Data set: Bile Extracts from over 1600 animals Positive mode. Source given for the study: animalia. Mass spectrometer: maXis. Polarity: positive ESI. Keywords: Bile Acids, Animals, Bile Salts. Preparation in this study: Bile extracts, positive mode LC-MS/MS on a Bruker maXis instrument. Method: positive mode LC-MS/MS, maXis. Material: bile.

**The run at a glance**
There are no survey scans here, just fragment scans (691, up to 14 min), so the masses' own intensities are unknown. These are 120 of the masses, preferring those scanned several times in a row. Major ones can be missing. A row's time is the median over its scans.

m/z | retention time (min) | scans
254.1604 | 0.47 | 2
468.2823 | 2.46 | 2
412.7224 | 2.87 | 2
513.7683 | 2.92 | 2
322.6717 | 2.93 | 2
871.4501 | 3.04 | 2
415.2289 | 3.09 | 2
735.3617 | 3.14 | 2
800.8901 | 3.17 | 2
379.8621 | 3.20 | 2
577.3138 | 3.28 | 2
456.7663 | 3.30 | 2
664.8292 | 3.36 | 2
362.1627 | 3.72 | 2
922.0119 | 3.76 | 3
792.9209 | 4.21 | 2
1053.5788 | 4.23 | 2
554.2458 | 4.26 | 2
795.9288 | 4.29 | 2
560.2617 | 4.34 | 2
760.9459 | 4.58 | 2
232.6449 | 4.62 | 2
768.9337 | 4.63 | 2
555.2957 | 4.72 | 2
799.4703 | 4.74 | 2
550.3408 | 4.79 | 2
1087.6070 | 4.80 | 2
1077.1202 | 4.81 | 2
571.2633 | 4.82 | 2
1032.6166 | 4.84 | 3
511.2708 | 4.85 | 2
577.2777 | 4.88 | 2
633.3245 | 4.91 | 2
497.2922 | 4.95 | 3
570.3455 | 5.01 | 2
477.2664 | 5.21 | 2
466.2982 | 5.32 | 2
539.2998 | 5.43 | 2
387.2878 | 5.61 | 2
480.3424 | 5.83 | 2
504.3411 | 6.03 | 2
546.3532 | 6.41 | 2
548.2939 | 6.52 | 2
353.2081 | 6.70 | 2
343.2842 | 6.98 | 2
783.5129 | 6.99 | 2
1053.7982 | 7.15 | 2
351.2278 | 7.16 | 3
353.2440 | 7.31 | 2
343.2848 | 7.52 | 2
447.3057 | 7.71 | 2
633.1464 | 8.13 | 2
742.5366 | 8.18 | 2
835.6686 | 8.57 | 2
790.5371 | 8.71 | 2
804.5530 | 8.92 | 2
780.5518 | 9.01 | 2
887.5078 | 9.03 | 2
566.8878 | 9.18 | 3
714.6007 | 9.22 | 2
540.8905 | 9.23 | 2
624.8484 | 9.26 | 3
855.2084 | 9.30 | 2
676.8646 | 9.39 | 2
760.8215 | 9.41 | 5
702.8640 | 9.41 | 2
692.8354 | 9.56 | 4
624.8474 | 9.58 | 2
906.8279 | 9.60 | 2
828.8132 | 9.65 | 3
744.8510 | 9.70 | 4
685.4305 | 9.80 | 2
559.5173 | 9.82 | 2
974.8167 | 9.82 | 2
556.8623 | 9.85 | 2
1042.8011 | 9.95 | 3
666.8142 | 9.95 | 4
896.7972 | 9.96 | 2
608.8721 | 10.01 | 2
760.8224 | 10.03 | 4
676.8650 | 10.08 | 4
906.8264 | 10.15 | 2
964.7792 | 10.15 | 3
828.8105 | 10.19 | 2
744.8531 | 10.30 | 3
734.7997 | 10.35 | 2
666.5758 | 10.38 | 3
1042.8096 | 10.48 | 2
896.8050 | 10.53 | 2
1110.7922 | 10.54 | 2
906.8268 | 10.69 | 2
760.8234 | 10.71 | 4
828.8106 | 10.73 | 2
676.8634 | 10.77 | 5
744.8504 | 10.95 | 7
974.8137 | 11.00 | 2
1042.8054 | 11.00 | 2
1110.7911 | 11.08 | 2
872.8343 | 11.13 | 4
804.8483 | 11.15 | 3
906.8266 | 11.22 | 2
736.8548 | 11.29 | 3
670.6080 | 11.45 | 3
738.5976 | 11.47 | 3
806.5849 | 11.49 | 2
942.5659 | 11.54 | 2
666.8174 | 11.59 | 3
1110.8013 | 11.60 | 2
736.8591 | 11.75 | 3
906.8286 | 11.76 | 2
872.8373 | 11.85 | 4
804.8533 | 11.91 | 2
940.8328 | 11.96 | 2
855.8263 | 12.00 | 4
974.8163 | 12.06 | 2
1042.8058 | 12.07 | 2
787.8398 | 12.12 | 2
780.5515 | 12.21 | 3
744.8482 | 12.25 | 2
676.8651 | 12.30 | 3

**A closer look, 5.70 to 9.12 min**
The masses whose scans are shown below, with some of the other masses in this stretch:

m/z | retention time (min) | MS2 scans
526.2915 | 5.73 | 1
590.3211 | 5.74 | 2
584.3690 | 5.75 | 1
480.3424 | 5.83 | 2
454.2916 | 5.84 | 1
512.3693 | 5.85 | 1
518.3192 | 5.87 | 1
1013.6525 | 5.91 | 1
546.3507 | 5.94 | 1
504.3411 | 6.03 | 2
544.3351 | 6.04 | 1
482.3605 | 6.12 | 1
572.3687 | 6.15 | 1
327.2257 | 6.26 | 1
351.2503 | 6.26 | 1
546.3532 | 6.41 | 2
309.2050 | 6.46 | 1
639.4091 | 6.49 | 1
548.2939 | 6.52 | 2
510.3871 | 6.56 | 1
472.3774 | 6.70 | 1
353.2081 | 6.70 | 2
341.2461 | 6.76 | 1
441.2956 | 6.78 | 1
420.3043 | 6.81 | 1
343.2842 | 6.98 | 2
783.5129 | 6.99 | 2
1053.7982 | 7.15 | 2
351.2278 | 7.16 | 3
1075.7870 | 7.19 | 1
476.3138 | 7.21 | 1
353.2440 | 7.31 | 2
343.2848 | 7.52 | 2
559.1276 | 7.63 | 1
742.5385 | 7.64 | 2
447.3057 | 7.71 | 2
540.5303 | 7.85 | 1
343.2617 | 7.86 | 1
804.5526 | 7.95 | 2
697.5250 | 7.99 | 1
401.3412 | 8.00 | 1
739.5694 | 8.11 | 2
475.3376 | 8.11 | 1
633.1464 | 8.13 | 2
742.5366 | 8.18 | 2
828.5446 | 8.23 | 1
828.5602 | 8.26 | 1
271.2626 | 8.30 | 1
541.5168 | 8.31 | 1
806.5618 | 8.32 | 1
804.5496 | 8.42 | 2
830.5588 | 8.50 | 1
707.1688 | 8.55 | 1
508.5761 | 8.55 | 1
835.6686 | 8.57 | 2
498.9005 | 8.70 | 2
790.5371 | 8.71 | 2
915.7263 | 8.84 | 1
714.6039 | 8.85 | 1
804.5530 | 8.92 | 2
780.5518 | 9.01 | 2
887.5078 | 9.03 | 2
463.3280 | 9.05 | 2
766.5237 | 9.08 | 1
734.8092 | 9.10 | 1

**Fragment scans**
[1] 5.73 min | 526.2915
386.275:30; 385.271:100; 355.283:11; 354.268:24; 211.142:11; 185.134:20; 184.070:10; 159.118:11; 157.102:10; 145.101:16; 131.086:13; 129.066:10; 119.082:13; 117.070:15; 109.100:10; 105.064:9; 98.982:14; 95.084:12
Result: Ion formula probably C27H45NO7P+. (p = 0.85).
Peaks: 95.084 C7H11+ | 109.100 C8H13+ | 117.070 C9H9+ | 131.086 C10H11+ | 145.101 C11H13+ | 157.102 C12H13+ | 159.118 C12H15+ | 185.134 C14H17+ | 355.283 C21H39O4+ | 385.271 C25H37O3+

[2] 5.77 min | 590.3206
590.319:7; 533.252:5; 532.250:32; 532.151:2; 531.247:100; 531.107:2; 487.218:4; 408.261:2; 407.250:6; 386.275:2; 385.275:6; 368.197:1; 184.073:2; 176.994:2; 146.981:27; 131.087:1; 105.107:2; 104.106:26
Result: A weak lead: LPC 22:6, C30H50NO7P, [M+Na]+. (p = 0.63).
Peaks: 104.106 C5H14NO+ | 146.981 C2H5NaO4P+ | 531.247 C27H41NaO7P+ (C3H9N lost) | 590.319 C30H50NNaO7P+ precursor

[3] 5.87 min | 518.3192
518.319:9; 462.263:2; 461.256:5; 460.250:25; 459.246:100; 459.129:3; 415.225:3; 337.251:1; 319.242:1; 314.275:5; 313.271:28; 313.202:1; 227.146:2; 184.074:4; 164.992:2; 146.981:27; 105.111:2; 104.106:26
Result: [M+Na]+ of LPC 16:0, C24H50NO7P. (p = 0.96).
Peaks: 104.106 C5H14NO+ | 146.981 C2H5NaO4P+ | 313.271 C19H37O3+ | 459.246 C21H41NaO7P+ (C3H9N lost) | 518.319 C24H50NNaO7P+ precursor

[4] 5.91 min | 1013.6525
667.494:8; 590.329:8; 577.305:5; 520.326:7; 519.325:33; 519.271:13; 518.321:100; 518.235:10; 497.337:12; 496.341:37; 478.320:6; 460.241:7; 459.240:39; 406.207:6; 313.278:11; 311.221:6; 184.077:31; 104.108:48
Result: Comes out with scan 3, and the two masses fit one molecule, C24H50NO7P, as [M+Na]+ there and [2M+Na]+ here. That would make the ion C48H100N2NaO14P2+.

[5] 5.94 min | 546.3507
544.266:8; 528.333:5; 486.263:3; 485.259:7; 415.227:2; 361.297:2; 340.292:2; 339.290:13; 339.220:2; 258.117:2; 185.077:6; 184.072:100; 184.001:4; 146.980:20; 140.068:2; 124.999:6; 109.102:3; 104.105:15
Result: A weak lead: LPC 20:3, C28H52NO7P, [M+H]+. (p = 0.70).
Peaks: 124.999 C2H6O4P+ | 184.072 C5H15NO4P+ | 339.290 C21H39O3+

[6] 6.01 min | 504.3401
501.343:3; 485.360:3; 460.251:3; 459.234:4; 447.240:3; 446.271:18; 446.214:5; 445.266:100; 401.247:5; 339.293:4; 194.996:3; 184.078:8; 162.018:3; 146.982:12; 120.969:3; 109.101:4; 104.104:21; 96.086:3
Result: A weak lead: LPC O-16:0, C24H52NO6P, [M+Na]+. (p = 0.60).
Peaks: 109.101 C8H13+ | 445.266 C21H43NaO6P+ (C3H9N lost)

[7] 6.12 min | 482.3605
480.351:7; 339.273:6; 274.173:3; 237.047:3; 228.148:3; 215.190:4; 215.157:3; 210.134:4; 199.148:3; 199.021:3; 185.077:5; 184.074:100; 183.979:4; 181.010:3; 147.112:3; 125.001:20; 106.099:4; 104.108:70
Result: The ion is C24H53NO6P+.

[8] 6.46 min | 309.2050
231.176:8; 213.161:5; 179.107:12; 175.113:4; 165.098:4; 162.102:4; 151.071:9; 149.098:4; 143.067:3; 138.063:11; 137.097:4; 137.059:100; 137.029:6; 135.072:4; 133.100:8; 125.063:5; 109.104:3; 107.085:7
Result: Ion C18H29O4+, likely [M+H]+ of C18H28O4; structure open. (p = 0.71).
Peaks: 107.085 C8H11+ | 133.100 C10H13+ | 137.059 C8H9O2+ | 175.113 C12H15O+ | 179.107 C11H15O2+ | 213.161 C16H21+

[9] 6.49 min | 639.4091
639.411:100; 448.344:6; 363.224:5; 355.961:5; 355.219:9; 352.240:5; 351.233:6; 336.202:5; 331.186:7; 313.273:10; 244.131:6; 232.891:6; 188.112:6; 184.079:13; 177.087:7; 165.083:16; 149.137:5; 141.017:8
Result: Ion formula probably C33H60NaO10+. A better scan would help confirm this.

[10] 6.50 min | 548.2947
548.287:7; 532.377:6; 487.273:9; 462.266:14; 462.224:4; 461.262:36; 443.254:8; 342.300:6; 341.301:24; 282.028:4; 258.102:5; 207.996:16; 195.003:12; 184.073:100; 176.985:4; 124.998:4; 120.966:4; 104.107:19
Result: The ion is C24H48NNaO9P+. (p = 0.98). Likely class: Glycerophospholipids. A better scan would help confirm this.
Peaks: 104.107 C5H14NO+ | 120.966 C2H2O4P+ | 341.301 C21H41O3+ | 342.300 C20H40NO3+

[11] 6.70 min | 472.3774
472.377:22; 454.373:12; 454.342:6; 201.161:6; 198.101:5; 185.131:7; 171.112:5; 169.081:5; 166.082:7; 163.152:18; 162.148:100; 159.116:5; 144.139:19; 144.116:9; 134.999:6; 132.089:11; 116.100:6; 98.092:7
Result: Ion formula probably C30H50NO3+. (p = 0.80).
Peaks: 159.116 C12H15+ | 162.148 C8H20NO2+ | 185.131 C14H17+ | 201.161 C15H21+ | 472.377 C30H50NO3+ precursor
Structure candidates for C30H49NO3 [M+H]+, most likely first: CCC=CCC=CCC=CCC=CCC=CCC=CCCC(=O)NCCCCC(CO)COC, p=0.15 | CC(CCC(=O)N1CCC(C)(O)CC1)C1CCC2C3CC=C4CC(O)CCC4(C)C3CCC12C, p=0.03 | not listed, p=0.82

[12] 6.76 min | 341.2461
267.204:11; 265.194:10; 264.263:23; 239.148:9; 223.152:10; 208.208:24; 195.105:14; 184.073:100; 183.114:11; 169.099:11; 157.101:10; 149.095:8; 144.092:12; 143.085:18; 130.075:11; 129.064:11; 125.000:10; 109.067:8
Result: By mass alone: 157.101 C12H13+.

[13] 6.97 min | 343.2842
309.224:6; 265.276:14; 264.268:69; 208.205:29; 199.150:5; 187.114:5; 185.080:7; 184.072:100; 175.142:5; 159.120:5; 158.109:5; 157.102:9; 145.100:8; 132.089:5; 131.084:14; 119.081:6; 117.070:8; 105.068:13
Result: Ranked ion formulas (unconfirmed): C21H35N4+ 0.20.

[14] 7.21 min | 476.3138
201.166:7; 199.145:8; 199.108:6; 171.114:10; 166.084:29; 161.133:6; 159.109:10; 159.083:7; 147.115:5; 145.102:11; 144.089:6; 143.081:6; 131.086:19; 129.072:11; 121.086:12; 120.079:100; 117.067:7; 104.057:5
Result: A weak lead: FA 22:6 amide of phenylalanine, C31H41NO3, [M+H]+. A better scan would help confirm this. (p = 0.66).
Peaks: 120.079 C8H10N+ | 121.086 C5H13O3+ | 131.086 C10H11+ | 145.102 C11H13+ | 147.115 C11H15+ | 161.133 C12H17+ | 166.084 C9H12NO2+

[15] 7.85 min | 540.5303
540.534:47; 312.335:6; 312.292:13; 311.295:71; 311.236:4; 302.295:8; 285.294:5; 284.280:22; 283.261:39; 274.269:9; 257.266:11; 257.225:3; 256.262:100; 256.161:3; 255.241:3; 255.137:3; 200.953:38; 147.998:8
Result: Ion formula probably C34H70NO3+. A better scan would help confirm this. (p = 0.75).
Peaks: 256.262 C16H34NO+ | 283.261 C18H35O2+ | 311.295 C20H39O2+ | 540.534 C34H70NO3+ precursor

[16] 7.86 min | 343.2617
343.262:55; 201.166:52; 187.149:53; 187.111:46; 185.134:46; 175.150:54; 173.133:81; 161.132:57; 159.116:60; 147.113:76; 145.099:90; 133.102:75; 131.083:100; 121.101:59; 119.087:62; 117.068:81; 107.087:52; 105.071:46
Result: By mass alone: 161.132 C12H17+.

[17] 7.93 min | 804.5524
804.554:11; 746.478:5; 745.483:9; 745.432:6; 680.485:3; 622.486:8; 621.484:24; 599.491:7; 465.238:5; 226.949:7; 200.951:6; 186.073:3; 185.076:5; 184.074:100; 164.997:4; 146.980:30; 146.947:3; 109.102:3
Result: Probably PC 38:7, C46H78NO8P, as [M+H]+. (p = 0.89).
Peaks: 465.238 C25H38O6P+ | 745.483 C43H70O8P+ (C3H9N lost) | 746.478 C42H69NO8P+ (C4H10 lost) | 804.554 C46H79NO8P+ precursor

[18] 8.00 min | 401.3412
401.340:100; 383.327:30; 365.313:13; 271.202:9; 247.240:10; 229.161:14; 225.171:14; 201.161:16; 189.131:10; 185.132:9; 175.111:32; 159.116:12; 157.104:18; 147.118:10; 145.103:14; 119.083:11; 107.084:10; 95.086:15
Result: The ion is C27H45O2+.

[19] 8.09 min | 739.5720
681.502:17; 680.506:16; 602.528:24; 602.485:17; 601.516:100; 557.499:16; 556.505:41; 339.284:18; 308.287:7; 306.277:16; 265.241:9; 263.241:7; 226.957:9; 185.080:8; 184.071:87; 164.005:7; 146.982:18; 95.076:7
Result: Ion formula probably C40H81N2NaO6P+. A better scan would help confirm this. (p = 0.75).
Peaks: 146.982 C2H5NaO4P+ | 339.284 C19H40NaO3+

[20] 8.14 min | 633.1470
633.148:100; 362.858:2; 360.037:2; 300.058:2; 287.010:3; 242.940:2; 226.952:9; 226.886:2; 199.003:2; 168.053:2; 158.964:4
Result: Likely siloxane background ion. A better scan would help confirm this. (p = 0.93)

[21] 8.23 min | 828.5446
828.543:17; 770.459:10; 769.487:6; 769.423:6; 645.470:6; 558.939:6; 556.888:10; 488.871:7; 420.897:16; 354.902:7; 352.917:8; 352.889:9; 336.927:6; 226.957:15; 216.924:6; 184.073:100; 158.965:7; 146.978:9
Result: Ion formula probably C46H80NNaO8P+. (p = 0.87) Likely class: Glycerophospholipids. A better scan would help confirm this.

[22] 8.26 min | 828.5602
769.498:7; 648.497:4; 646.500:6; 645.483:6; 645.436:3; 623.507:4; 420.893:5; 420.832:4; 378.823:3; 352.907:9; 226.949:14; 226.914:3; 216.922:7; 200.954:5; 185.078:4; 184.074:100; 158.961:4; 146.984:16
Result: A weak lead: PC 40:9, C48H78NO8P, [M+H]+. A better scan would help confirm this. (p = 0.57).
Peaks: 146.984 C4H4O4P+

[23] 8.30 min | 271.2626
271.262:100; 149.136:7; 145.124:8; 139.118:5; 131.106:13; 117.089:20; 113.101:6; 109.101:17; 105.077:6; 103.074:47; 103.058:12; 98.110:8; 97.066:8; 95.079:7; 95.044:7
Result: Tentatively Methyl hexadecanoate, CCCCCCCCCCCCCCCC(=O)OC or a related isomer (C17H34O2, [M+H]+). (p = 0.56).
Peaks: 97.066 C6H9O+ | 103.074 C5H11O2+ | 109.101 C8H13+ | 117.089 C6H13O2+ | 131.106 C7H15O2+ | 271.262 C17H35O2+ precursor
Structure candidates for C17H34O2 [M+H]+, most likely first: Methyl hexadecanoate, CCCCCCCCCCCCCCCC(=O)OC, p=0.34 | not listed, p=0.66

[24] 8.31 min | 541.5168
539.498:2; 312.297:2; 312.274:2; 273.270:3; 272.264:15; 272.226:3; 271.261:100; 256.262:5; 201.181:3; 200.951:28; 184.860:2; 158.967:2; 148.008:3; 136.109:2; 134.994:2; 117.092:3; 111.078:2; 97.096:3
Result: Appears at about the same time as scan 23, and together they fit one molecule, C17H34O2, as [M+H]+ there and [2M+H]+ here. Tentatively Methyl hexadecanoate, CCCCCCCCCCCCCCCC(=O)OC or a related isomer (C17H34O2, [2M+H]+). Another ion of the same compound would help confirm this. (p = 0.66).
Peaks: 271.261 C17H35O2+

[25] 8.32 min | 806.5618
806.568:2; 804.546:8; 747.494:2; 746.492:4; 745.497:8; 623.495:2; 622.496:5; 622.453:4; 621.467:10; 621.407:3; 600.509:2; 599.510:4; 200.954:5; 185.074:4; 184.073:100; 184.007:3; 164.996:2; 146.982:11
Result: Ion C46H81NO8P+, likely [M+H]+ of C46H80NO8P; structure open. (p = 0.88).
Peaks: 146.982 C4H4O4P+ | 184.073 C5H15NO4P+ | 622.453 C36H65NO5P+ | 806.568 C46H81NO8P+ precursor

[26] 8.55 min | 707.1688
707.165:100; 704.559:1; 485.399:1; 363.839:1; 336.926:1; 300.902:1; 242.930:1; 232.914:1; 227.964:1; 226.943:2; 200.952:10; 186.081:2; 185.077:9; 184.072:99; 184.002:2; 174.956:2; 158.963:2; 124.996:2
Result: Likely siloxane background ion. A better scan would help confirm this. (p = 0.93)

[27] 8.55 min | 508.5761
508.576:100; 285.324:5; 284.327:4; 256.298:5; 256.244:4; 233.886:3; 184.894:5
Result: Ion formula probably C35H74N+. A better scan would help confirm this.

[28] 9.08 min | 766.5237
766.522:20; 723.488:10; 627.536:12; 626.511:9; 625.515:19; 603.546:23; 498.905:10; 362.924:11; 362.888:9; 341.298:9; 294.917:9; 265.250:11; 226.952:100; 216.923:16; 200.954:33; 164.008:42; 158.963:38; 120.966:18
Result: Ion formula probably C43H75NO8P+. The selected precursor is its M+2 isotope peak.

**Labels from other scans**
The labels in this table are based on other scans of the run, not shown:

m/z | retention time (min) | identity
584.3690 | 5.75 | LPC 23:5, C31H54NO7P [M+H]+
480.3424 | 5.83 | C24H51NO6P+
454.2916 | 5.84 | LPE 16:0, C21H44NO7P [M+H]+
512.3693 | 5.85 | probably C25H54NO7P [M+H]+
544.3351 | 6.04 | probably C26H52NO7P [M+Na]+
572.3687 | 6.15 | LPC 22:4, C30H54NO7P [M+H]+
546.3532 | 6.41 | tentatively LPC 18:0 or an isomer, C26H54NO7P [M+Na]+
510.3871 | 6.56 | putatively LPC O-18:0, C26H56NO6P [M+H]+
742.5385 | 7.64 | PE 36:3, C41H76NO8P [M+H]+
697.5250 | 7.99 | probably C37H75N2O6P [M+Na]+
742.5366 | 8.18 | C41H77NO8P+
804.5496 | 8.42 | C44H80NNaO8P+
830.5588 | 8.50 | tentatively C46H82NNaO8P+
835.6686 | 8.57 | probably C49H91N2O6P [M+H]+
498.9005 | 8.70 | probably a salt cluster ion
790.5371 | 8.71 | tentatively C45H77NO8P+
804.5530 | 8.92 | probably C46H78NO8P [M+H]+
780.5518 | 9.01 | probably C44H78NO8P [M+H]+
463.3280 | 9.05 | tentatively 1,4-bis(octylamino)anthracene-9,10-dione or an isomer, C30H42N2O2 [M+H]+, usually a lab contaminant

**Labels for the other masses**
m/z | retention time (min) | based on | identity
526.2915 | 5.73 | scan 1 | tentatively C27H45NO7P+
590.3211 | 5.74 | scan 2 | tentatively LPC 22:6, C30H50NO7P [M+Na]+
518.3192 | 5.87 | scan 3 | LPC 16:0, C24H50NO7P [M+Na]+
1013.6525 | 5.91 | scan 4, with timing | probably [2M+Na]+ of the molecule that gives 518.3192 (LPC 16:0)
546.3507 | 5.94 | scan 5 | tentatively LPC 20:3, C28H52NO7P [M+H]+
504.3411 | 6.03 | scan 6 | tentatively LPC O-16:0, C24H52NO6P [M+Na]+
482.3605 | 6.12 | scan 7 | probably C24H53NO6P+
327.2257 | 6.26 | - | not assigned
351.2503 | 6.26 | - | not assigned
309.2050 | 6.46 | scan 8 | probably C18H28O4 [M+H]+
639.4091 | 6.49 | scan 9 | tentatively C33H60NaO10+
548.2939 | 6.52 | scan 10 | probably C24H48NNaO9P+
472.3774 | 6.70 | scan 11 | tentatively C30H50NO3+
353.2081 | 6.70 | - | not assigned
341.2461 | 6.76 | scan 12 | not assigned
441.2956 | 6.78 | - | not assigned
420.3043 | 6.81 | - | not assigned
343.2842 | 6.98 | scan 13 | not assigned
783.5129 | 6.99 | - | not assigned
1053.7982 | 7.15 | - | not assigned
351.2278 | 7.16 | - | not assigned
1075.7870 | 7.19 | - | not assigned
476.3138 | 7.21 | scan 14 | tentatively FA 22:6 amide of phenylalanine, C31H41NO3 [M+H]+
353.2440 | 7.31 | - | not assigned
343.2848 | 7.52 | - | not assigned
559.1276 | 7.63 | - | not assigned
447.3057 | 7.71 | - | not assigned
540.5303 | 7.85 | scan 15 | tentatively C34H70NO3+
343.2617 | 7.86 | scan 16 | not assigned
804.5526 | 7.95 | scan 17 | likely PC 38:7, C46H78NO8P [M+H]+
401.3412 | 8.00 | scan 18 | probably C27H45O2+
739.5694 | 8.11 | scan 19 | tentatively C40H81N2NaO6P+
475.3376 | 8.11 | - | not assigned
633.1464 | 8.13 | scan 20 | probably a siloxane background ion
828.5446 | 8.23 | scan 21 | tentatively C46H80NNaO8P+
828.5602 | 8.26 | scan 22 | tentatively PC 40:9, C48H78NO8P [M+H]+
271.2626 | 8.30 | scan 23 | tentatively Methyl hexadecanoate or an isomer, C17H34O2 [M+H]+
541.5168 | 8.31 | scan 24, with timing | probably [2M+H]+ of the molecule that gives 271.2626 (tentatively Methyl hexadecanoate or an isomer)
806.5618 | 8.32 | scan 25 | probably C46H80NO8P [M+H]+
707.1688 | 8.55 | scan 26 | probably a siloxane background ion
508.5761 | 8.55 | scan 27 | tentatively C35H74N+
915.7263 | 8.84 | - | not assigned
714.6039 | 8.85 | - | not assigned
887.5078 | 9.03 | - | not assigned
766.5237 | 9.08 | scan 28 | perhaps an isotope peak of C43H75NO8P+
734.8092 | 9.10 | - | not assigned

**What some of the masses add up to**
- At 5.87 min, 2 masses probably come from one molecule, LPC 16:0 (C24H50NO7P): 518.3192 [M+Na]+ and 1013.6525 [2M+Na]+.
- At 8.30 min, 2 masses probably come from one molecule, tentatively Methyl hexadecanoate or an isomer (C17H34O2): 271.2626 [M+H]+ and 541.5168 [2M+H]+.